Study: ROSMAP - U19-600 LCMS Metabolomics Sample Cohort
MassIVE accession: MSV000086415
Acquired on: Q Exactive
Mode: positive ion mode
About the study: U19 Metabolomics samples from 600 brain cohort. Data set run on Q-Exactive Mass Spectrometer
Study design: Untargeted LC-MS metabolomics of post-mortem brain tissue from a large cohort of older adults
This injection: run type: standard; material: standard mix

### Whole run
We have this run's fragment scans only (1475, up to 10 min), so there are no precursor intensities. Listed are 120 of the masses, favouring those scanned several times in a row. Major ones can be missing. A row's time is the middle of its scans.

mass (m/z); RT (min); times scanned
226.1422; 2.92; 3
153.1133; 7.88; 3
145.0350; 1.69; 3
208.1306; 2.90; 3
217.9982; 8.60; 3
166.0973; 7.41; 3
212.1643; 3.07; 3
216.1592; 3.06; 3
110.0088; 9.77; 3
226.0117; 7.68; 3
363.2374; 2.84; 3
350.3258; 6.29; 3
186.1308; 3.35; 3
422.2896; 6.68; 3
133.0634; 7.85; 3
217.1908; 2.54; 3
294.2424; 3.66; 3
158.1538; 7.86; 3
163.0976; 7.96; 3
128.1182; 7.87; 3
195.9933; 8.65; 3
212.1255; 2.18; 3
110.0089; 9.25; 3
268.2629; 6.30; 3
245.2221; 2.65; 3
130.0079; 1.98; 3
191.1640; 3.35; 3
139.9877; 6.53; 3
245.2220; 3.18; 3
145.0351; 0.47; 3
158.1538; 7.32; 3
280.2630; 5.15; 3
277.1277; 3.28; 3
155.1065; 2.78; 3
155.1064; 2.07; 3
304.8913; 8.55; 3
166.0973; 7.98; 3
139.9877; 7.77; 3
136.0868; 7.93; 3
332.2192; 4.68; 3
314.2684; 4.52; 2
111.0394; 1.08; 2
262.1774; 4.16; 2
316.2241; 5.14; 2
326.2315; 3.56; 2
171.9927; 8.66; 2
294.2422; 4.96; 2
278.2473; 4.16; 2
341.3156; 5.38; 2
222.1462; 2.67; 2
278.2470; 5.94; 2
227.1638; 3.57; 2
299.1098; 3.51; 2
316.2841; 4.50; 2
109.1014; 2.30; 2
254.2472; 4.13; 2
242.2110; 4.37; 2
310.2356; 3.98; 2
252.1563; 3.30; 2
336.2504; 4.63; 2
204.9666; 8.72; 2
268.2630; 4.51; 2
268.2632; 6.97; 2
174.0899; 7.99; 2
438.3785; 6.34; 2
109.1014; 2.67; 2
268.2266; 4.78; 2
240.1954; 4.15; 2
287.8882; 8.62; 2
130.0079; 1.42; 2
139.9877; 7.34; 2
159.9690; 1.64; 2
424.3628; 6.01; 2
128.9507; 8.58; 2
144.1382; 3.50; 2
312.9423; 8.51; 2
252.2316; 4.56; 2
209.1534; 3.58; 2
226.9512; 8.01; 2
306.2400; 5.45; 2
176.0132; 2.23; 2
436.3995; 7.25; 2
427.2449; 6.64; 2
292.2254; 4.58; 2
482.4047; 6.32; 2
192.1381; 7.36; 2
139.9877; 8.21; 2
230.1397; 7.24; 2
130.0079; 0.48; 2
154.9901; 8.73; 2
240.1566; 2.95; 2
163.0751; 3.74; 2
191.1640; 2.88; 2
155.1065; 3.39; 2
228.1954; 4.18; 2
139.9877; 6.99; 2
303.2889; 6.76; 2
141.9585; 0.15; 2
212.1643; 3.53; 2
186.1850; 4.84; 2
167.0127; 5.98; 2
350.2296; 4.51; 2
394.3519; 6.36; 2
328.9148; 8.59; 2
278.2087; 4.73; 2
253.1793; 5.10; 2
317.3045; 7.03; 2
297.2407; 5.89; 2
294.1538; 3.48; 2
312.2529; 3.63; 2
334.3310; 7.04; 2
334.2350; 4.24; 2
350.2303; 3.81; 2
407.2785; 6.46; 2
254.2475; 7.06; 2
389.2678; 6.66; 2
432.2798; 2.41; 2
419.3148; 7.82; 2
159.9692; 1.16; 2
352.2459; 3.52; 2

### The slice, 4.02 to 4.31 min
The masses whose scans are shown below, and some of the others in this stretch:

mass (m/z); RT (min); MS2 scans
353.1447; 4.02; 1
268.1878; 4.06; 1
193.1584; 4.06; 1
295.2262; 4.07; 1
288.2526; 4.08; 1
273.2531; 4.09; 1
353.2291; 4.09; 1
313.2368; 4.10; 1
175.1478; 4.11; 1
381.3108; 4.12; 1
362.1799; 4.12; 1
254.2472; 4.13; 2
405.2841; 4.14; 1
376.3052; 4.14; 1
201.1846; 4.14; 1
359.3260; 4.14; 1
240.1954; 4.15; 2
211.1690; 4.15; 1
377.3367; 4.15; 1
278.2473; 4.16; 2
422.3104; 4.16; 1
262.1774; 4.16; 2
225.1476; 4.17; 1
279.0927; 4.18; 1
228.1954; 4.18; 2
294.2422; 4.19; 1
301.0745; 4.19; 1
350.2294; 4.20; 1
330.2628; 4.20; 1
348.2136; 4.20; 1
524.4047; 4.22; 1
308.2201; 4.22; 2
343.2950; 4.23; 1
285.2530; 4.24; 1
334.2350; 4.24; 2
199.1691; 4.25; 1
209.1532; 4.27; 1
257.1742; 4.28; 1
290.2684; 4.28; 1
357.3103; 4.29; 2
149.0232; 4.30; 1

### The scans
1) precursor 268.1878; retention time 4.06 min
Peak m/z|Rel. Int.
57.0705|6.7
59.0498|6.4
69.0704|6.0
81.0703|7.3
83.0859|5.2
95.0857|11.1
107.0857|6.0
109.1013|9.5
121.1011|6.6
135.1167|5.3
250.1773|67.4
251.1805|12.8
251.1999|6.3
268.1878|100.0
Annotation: Neutral losses: H2O to 250.1773. Fragments with one fitting formula: 83.0859 C6H11+, 69.0704 C5H9+. Ranked ion formulas (unconfirmed): C13H27NNaO3+, score 0.32.

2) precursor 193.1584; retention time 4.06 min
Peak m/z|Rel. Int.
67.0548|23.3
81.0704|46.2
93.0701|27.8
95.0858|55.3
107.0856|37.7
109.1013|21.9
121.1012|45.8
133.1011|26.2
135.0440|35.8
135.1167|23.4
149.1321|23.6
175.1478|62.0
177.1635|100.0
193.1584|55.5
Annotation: The ion is C13H21O+. May be an in-source fragment. (p = 0.97).
Peak assignments:
m/z 193.1584 precursor
m/z 175.1478 C13H19+ (loss of H2O)
m/z 149.1321 C11H17+ (loss of C2H4O)
m/z 135.1167 C10H15+ (loss of C3H6O)
m/z 133.1011 C10H13+ (loss of C3H8O)
m/z 121.1012 C9H13+ (loss of C4H8O)
m/z 109.1013 C8H13+ (loss of C5H8O)
m/z 107.0856 C8H11+ (loss of C5H10O)
m/z 95.0858 C7H11+ (loss of C6H10O)
m/z 93.0701 C7H9+
m/z 81.0704 C6H9+
m/z 67.0548 C5H7+

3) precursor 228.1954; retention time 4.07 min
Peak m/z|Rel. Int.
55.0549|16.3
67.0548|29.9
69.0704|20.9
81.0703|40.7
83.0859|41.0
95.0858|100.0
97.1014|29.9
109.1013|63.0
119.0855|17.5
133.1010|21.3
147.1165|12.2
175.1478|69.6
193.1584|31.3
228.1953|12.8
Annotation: The ion is C13H26NO2+. (p = 1.00).
Peak assignments:
m/z 228.1953 precursor
m/z 193.1584 C13H21O+ (loss of H2O + NH3)
m/z 175.1478 C13H19+ (loss of 2 H2O + NH3)
m/z 147.1165 C11H15+
m/z 133.1010 C10H13+
m/z 119.0855 C9H11+
m/z 109.1013 C8H13+
m/z 97.1014 C7H13+
m/z 95.0858 C7H11+
m/z 83.0859 C6H11+
m/z 81.0703 C6H9+
m/z 69.0704 C5H9+
m/z 67.0548 C5H7+
m/z 55.0549 C4H7+

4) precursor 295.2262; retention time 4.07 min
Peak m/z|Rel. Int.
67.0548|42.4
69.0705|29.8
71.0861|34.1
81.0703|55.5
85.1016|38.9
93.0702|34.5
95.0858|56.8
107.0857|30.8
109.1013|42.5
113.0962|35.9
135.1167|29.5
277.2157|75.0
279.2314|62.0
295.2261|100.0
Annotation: The ion is C18H31O3+. (p = 1.00).
Peak assignments:
m/z 295.2261 precursor
m/z 277.2157 C18H29O2+ (loss of H2O)
m/z 135.1167 C10H15+
m/z 113.0962 C7H13O+
m/z 109.1013 C8H13+
m/z 107.0857 C8H11+
m/z 95.0858 C7H11+
m/z 93.0702 C7H9+
m/z 85.1016 C6H13+
m/z 81.0703 C6H9+
m/z 71.0861 C5H11+
m/z 69.0705 C5H9+
m/z 67.0548 C5H7+

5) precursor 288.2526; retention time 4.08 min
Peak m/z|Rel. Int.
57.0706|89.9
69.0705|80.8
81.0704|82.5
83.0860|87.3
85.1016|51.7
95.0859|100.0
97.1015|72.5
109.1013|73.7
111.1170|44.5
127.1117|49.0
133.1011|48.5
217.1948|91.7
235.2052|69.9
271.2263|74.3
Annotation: The ion is C16H34NO3+. (p = 0.99).
Peak assignments:
m/z 271.2263 C16H31O3+ (loss of NH3)
m/z 235.2052 C16H27O+ (loss of 2 H2O + NH3)
m/z 217.1948 C16H25+
m/z 133.1011 C10H13+
m/z 127.1117 C8H15O+
m/z 111.1170 C8H15+
m/z 109.1013 C8H13+
m/z 97.1015 C7H13+
m/z 95.0859 C7H11+
m/z 85.1016 C6H13+
m/z 83.0860 C6H11+
m/z 81.0704 C6H9+
m/z 69.0705 C5H9+
m/z 57.0706 C4H9+

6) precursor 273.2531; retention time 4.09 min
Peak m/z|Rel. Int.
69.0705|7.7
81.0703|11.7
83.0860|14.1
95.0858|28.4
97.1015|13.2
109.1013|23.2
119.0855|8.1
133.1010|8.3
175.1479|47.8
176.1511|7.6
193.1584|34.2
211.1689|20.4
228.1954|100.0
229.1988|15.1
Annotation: Best ion formula, uncertain: C15H33N2O2+. The call may need more than this one scan. (p = 0.66).
Peak assignments:
m/z 228.1954 C13H26NO2+ (loss of C2H7N)
m/z 133.1010 C10H13+
m/z 119.0855 C9H11+
m/z 109.1013 C8H13+
m/z 97.1015 C7H13+
m/z 95.0858 C7H11+
m/z 83.0860 C6H11+
m/z 81.0703 C6H9+
m/z 69.0705 C5H9+

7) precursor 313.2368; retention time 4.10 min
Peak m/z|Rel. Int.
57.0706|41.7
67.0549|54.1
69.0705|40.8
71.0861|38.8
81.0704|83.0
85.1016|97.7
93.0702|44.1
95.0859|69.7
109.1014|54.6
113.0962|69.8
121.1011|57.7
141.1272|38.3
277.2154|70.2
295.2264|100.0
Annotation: The ion is C18H33O4+. (p = 1.00).
Peak assignments:
m/z 295.2264 C18H31O3+ (loss of H2O)
m/z 141.1272 C9H17O+
m/z 121.1011 C9H13+
m/z 113.0962 C7H13O+
m/z 109.1014 C8H13+
m/z 95.0859 C7H11+
m/z 93.0702 C7H9+
m/z 85.1016 C6H13+
m/z 81.0704 C6H9+
m/z 71.0861 C5H11+
m/z 69.0705 C5H9+
m/z 67.0549 C5H7+
m/z 57.0706 C4H9+

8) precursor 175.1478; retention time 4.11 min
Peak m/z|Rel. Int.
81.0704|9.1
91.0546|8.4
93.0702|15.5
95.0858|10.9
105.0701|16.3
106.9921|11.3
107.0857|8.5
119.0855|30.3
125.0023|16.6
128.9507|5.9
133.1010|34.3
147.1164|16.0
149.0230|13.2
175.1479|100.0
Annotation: The ion is C13H19+. May be an in-source fragment. (p = 1.00).
Peak assignments:
m/z 175.1479 precursor
m/z 147.1164 C11H15+ (loss of C2H4)
m/z 133.1010 C10H13+ (loss of C3H6)
m/z 119.0855 C9H11+ (loss of C4H8)
m/z 107.0857 C8H11+ (loss of C5H8)
m/z 105.0701 C8H9+ (loss of C5H10)
m/z 95.0858 C7H11+ (loss of C6H8)
m/z 93.0702 C7H9+ (loss of C6H10)
m/z 91.0546 C7H7+ (loss of C6H12)
m/z 81.0704 C6H9+ (loss of C7H10)

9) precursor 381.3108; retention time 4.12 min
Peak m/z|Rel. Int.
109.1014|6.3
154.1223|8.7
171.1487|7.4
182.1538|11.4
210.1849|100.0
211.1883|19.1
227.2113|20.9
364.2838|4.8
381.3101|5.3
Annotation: C22H41N2O3+; most likely C22H40N2O3 as [M+H]+. No structure assigned. (p = 0.74).
Peak assignments:
m/z 381.3101 precursor
m/z 364.2838 C22H38NO3+ (loss of NH3)
m/z 227.2113 C13H27N2O+
m/z 210.1849 C13H24NO+
m/z 182.1538 C11H20NO+
m/z 171.1487 C9H19N2O+
m/z 154.1223 C9H16NO+
m/z 109.1014 C8H13+

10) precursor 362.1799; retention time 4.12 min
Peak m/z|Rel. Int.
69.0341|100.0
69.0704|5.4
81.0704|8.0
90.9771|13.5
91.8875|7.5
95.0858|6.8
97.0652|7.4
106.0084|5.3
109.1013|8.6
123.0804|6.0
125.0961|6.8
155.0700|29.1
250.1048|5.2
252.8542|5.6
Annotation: C16H28NO8+; most likely C16H24O8 as [M+NH4]+. No structure assigned. A better scan would help confirm this. (p = 0.89).
Ranked candidates for C16H24O8 [M+NH4]+:
CC1CC(=O)OC(C)CC(=O)OC(C)CC(=O)OC(C)CC(=O)O1 39%
other 61%
Peak assignments:
m/z 155.0700 C8H11O3+
m/z 125.0961 C8H13O+
m/z 123.0804 C8H11O+
m/z 109.1013 C8H13+
m/z 97.0652 C6H9O+
m/z 95.0858 C7H11+
m/z 81.0704 C6H9+
m/z 69.0704 C5H9+
m/z 69.0341 C4H5O+

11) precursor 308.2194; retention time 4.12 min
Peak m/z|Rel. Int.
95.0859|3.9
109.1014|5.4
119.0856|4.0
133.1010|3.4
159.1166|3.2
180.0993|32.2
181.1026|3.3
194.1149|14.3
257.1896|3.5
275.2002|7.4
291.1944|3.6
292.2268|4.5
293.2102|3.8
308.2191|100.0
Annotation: Best ion formula, uncertain: C16H31NNaO3+. A better scan would help confirm this. (p = 0.78).
Ranked candidates for C16H31NO3 [M+Na]+:
Gly-C14:0, CCCCCCCCCCCCCC(=O)NCC(=O)O 26%
other 74%
Peak assignments:
m/z 308.2191 precursor
m/z 291.1944 C16H28NaO3+ (loss of NH3)
m/z 194.1149 C9H17NNaO2+
m/z 180.0993 C8H15NNaO2+
m/z 159.1166 C12H15+
m/z 133.1010 C10H13+
m/z 119.0856 C9H11+
m/z 109.1014 C8H13+
m/z 95.0859 C7H11+

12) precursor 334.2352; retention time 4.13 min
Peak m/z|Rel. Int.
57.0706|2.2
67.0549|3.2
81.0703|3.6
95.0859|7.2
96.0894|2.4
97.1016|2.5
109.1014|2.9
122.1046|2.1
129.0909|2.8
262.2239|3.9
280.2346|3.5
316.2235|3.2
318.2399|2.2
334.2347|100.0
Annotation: Best ion formula, uncertain: C18H33NNaO3+. A better scan would help confirm this. (p = 0.66).
Ranked candidates for C18H33NO3 [M+Na]+:
N-[(1S,2S)-2-hydroxycyclohexyl]-3-oxododecanamide, CCCCCCCCCC(=O)CC(=O)NC1CCCCC1O 10%
other 90%
Peak assignments:
m/z 334.2347 precursor
m/z 129.0909 C7H13O2+
m/z 109.1014 C8H13+
m/z 97.1016 C7H13+
m/z 95.0859 C7H11+
m/z 81.0703 C6H9+
m/z 67.0549 C5H7+
m/z 57.0706 C4H9+

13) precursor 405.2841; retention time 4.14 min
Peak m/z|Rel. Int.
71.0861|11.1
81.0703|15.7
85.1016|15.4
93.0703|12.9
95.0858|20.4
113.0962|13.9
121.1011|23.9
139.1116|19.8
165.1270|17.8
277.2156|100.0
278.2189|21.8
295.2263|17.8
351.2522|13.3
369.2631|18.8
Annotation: Tentatively the lipid MG 18:1;O3 (C21H40O7, [M+H]+). (p = 0.53).
Peak assignments:
m/z 369.2631 C21H37O5+ (loss of 2 H2O)
m/z 295.2263 C18H31O3+
m/z 277.2156 C18H29O2+
m/z 165.1270 C11H17O+
m/z 139.1116 C9H15O+
m/z 121.1011 C9H13+
m/z 113.0962 C7H13O+
m/z 95.0858 C7H11+
m/z 93.0703 C7H9+
m/z 85.1016 C6H13+
m/z 81.0703 C6H9+
m/z 71.0861 C5H11+

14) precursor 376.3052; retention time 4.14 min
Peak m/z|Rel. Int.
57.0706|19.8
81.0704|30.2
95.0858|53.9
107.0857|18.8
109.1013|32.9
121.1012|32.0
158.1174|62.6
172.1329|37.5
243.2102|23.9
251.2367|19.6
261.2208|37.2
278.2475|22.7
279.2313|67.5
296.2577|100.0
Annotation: Best ion formula, uncertain: C20H42NO5+. (p = 0.78).
Peak assignments:
m/z 279.2313 C18H31O2+
m/z 278.2475 C18H32NO+
m/z 261.2208 C18H29O+
m/z 251.2367 C17H31O+
m/z 243.2102 C18H27+
m/z 172.1329 C9H18NO2+
m/z 158.1174 C8H16NO2+
m/z 121.1012 C9H13+
m/z 109.1013 C8H13+
m/z 107.0857 C8H11+
m/z 95.0858 C7H11+
m/z 81.0704 C6H9+
m/z 57.0706 C4H9+

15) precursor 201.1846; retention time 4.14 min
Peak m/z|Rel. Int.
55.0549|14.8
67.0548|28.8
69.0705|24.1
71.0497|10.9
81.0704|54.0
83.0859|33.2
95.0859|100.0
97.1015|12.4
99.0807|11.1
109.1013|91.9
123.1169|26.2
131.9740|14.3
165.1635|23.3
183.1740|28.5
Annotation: The ion is C12H25O2+. (p = 1.00).
Peak assignments:
m/z 183.1740 C12H23O+ (loss of H2O)
m/z 165.1635 C12H21+ (loss of 2 H2O)
m/z 123.1169 C9H15+
m/z 109.1013 C8H13+
m/z 99.0807 C6H11O+
m/z 97.1015 C7H13+
m/z 95.0859 C7H11+
m/z 83.0859 C6H11+
m/z 81.0704 C6H9+
m/z 71.0497 C4H7O+
m/z 69.0705 C5H9+
m/z 67.0548 C5H7+
m/z 55.0549 C4H7+

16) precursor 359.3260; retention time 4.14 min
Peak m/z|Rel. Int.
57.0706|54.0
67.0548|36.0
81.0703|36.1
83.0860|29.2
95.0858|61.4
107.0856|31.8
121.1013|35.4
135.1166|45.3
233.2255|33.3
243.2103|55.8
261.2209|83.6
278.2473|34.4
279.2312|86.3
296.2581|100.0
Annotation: Fragments with one fitting formula: 135.1166 C10H15+, 121.1013 C9H13+, 107.0856 C8H11+, 95.0858 C7H11+, 83.0860 C6H11+, 81.0703 C6H9+, 67.0548 C5H7+.

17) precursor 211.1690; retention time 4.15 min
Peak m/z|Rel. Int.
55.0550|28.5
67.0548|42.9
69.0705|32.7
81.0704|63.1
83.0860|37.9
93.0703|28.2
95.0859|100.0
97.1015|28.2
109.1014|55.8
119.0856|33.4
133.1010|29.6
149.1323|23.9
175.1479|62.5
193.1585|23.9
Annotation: The ion is C13H23O2+. (p = 1.00).
Peak assignments:
m/z 193.1585 C13H21O+ (loss of H2O)
m/z 175.1479 C13H19+ (loss of 2 H2O)
m/z 149.1323 C11H17+ (loss of C2H6O2)
m/z 133.1010 C10H13+
m/z 109.1014 C8H13+
m/z 97.1015 C7H13+
m/z 95.0859 C7H11+
m/z 93.0703 C7H9+
m/z 83.0860 C6H11+
m/z 81.0704 C6H9+
m/z 69.0705 C5H9+
m/z 67.0548 C5H7+
m/z 55.0550 C4H7+

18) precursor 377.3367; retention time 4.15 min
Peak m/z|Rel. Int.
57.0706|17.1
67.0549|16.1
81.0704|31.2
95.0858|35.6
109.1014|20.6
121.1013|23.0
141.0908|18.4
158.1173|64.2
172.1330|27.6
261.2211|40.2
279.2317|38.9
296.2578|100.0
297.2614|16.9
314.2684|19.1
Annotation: Fragments with one fitting formula: 158.1173 C8H16NO2+, 141.0908 C8H13O2+, 121.1013 C9H13+, 109.1014 C8H13+, 95.0858 C7H11+, 81.0704 C6H9+, 67.0549 C5H7+.

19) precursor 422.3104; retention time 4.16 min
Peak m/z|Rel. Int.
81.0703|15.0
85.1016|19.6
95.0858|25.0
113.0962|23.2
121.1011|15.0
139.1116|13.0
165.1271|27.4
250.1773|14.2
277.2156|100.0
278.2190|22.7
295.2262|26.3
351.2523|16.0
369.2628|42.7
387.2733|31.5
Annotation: Elutes with scan 13, and the two masses fit one molecule, C21H40O7, as [M+H]+ there and [M+NH4]+ here. The ion is then C21H44NO7+.
Peak assignments:
m/z 387.2733 C21H39O6+ (loss of H2O + NH3)
m/z 369.2628 C21H37O5+ (loss of 2 H2O + NH3)
m/z 351.2523 C21H35O4+
m/z 295.2262 C18H31O3+
m/z 277.2156 C18H29O2+
m/z 165.1271 C11H17O+
m/z 139.1116 C9H15O+
m/z 121.1011 C9H13+
m/z 113.0962 C7H13O+
m/z 95.0858 C7H11+
m/z 85.1016 C6H13+
m/z 81.0703 C6H9+

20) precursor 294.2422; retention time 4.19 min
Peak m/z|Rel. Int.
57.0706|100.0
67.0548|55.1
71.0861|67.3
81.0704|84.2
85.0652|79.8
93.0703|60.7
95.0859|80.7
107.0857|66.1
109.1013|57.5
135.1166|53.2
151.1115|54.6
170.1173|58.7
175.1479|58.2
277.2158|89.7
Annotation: The ion is C18H32NO2+. (p = 0.93).
Peak assignments:
m/z 277.2158 C18H29O2+ (loss of NH3)
m/z 175.1479 C13H19+
m/z 170.1173 C9H16NO2+
m/z 151.1115 C10H15O+
m/z 135.1166 C10H15+
m/z 109.1013 C8H13+
m/z 107.0857 C8H11+
m/z 95.0859 C7H11+
m/z 93.0703 C7H9+
m/z 85.0652 C5H9O+
m/z 81.0704 C6H9+
m/z 71.0861 C5H11+
m/z 67.0548 C5H7+
m/z 57.0706 C4H9+

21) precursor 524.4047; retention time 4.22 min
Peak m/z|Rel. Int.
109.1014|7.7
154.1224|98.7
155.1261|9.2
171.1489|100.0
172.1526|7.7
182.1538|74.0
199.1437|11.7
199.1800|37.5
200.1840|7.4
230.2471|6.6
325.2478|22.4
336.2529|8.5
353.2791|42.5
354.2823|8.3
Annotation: Fragments with one fitting formula: 154.1224 C9H16NO+, 109.1014 C8H13+.

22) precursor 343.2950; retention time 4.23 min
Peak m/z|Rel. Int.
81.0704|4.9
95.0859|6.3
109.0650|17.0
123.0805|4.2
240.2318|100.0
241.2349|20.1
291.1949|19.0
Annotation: Formula C19H38N2O3, ion [M+H]+. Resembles Lauramidopropyl betaine (CCCCCCCCCCCC(=O)NCCC[N+](C)(C)CC(=O)[O-]) but not peak for peak; possibly an isomer. Branching and double-bond position are not determined by this spectrum.
Peak assignments:
m/z 240.2318 C15H30NO+
m/z 95.0859 C7H11+
m/z 81.0704 C6H9+

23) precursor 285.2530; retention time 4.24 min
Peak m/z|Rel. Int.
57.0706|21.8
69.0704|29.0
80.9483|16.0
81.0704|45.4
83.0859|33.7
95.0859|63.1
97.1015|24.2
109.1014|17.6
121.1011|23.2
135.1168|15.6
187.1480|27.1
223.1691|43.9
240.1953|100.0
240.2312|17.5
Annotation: Best ion formula, uncertain: C16H33N2O2+. The call may need more than this one scan. (p = 0.60).
Peak assignments:
m/z 240.1953 C14H26NO2+ (loss of C2H7N)
m/z 135.1168 C10H15+
m/z 121.1011 C9H13+
m/z 109.1014 C8H13+
m/z 97.1015 C7H13+
m/z 95.0859 C7H11+
m/z 83.0859 C6H11+
m/z 81.0704 C6H9+
m/z 69.0704 C5H9+
m/z 57.0706 C4H9+

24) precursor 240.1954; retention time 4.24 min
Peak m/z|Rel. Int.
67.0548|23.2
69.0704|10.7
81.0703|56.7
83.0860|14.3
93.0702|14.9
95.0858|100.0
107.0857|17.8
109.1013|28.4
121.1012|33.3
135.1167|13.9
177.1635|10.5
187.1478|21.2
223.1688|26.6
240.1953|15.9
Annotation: The ion is C14H26NO2+. (p = 0.99).
Peak assignments:
m/z 240.1953 precursor
m/z 223.1688 C14H23O2+ (loss of NH3)
m/z 187.1478 C14H19+ (loss of 2 H2O + NH3)
m/z 177.1635 C13H21+ (loss of CH5NO2)
m/z 135.1167 C10H15+
m/z 121.1012 C9H13+
m/z 109.1013 C8H13+
m/z 107.0857 C8H11+
m/z 95.0858 C7H11+
m/z 93.0702 C7H9+
m/z 83.0860 C6H11+
m/z 81.0703 C6H9+
m/z 69.0704 C5H9+
m/z 67.0548 C5H7+

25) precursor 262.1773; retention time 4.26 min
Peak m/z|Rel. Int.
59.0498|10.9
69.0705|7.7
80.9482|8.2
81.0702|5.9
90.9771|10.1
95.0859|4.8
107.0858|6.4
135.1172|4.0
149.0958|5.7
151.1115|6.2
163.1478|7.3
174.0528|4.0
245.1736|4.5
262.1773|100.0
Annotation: The ion is C14H25NNaO2+. Another ion of the same compound would help confirm this. (p = 0.97).
Peak assignments:
m/z 262.1773 precursor
m/z 163.1478 C12H19+ (loss of C2H6NNaO2)
m/z 151.1115 C10H15O+
m/z 149.0958 C10H13O+
m/z 135.1172 C10H15+
m/z 107.0858 C8H11+
m/z 95.0859 C7H11+
m/z 81.0702 C6H9+
m/z 69.0705 C5H9+
m/z 59.0498 C3H7O+

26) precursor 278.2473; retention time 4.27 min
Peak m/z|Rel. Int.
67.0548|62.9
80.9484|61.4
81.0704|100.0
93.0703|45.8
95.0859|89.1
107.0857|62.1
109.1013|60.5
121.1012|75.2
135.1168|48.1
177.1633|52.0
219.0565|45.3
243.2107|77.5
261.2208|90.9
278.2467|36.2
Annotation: The ion is C18H32NO+. (p = 0.96).
Peak assignments:
m/z 278.2467 precursor
m/z 261.2208 C18H29O+ (loss of NH3)
m/z 243.2107 C18H27+ (loss of H2O + NH3)
m/z 177.1633 C13H21+
m/z 135.1168 C10H15+
m/z 121.1012 C9H13+
m/z 109.1013 C8H13+
m/z 107.0857 C8H11+
m/z 95.0859 C7H11+
m/z 93.0703 C7H9+
m/z 81.0704 C6H9+
m/z 67.0548 C5H7+

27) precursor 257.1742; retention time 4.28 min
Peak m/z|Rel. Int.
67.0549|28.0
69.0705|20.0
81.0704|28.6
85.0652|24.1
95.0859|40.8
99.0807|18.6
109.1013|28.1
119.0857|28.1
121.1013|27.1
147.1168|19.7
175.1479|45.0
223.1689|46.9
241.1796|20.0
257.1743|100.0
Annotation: The ion is C14H25O4+. (p = 1.00).
Peak assignments:
m/z 257.1743 precursor
m/z 175.1479 C13H19+
m/z 147.1168 C11H15+
m/z 121.1013 C9H13+
m/z 119.0857 C9H11+
m/z 109.1013 C8H13+
m/z 99.0807 C6H11O+
m/z 95.0859 C7H11+
m/z 85.0652 C5H9O+
m/z 81.0704 C6H9+
m/z 69.0705 C5H9+
m/z 67.0549 C5H7+

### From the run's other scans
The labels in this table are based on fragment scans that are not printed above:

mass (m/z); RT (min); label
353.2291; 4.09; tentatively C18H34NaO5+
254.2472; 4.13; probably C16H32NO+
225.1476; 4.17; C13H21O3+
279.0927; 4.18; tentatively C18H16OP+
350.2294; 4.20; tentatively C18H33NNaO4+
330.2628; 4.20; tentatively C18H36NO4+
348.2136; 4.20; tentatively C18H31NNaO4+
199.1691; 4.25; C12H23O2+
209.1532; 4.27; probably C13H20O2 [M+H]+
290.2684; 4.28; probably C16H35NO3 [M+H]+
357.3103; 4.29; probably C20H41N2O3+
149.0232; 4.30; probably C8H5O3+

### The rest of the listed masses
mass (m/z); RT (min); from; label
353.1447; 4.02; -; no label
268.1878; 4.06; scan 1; no label
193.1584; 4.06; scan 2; C13H21O+
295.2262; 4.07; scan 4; C18H31O3+
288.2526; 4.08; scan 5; C16H34NO3+
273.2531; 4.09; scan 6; tentatively C15H33N2O2+
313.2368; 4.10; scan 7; C18H33O4+
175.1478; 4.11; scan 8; C13H19+
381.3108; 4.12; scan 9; probably C22H40N2O3 [M+H]+
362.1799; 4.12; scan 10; probably C16H24O8 [M+NH4]+
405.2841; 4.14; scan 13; tentatively MG 18:1;O3, C21H40O7 [M+H]+
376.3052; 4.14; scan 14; tentatively C20H42NO5+
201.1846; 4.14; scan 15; C12H25O2+
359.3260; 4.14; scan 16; no label
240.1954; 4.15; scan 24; C14H26NO2+
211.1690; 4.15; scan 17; C13H23O2+
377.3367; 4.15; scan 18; no label
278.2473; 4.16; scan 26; C18H32NO+
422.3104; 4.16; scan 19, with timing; probably [M+NH4]+ of the molecule that gives 405.2841 (tentatively MG 18:1;O3)
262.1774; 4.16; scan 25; probably C14H25NNaO2+
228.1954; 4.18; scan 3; C13H26NO2+
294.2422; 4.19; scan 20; C18H32NO2+
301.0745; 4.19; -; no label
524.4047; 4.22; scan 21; no label
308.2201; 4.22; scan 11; tentatively C16H31NNaO3+
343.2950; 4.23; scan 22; tentatively Lauramidopropyl betaine or an isomer, C19H38N2O3 [M+H]+, usually a lab contaminant
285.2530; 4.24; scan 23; tentatively C16H33N2O2+
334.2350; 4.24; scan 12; tentatively C18H33NNaO3+
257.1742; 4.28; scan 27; C14H25O4+

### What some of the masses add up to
- At 4.14 min, 2 masses probably come from one molecule, tentatively MG 18:1;O3 (C21H40O7): 405.2841 [M+H]+ and 422.3104 [M+NH4]+.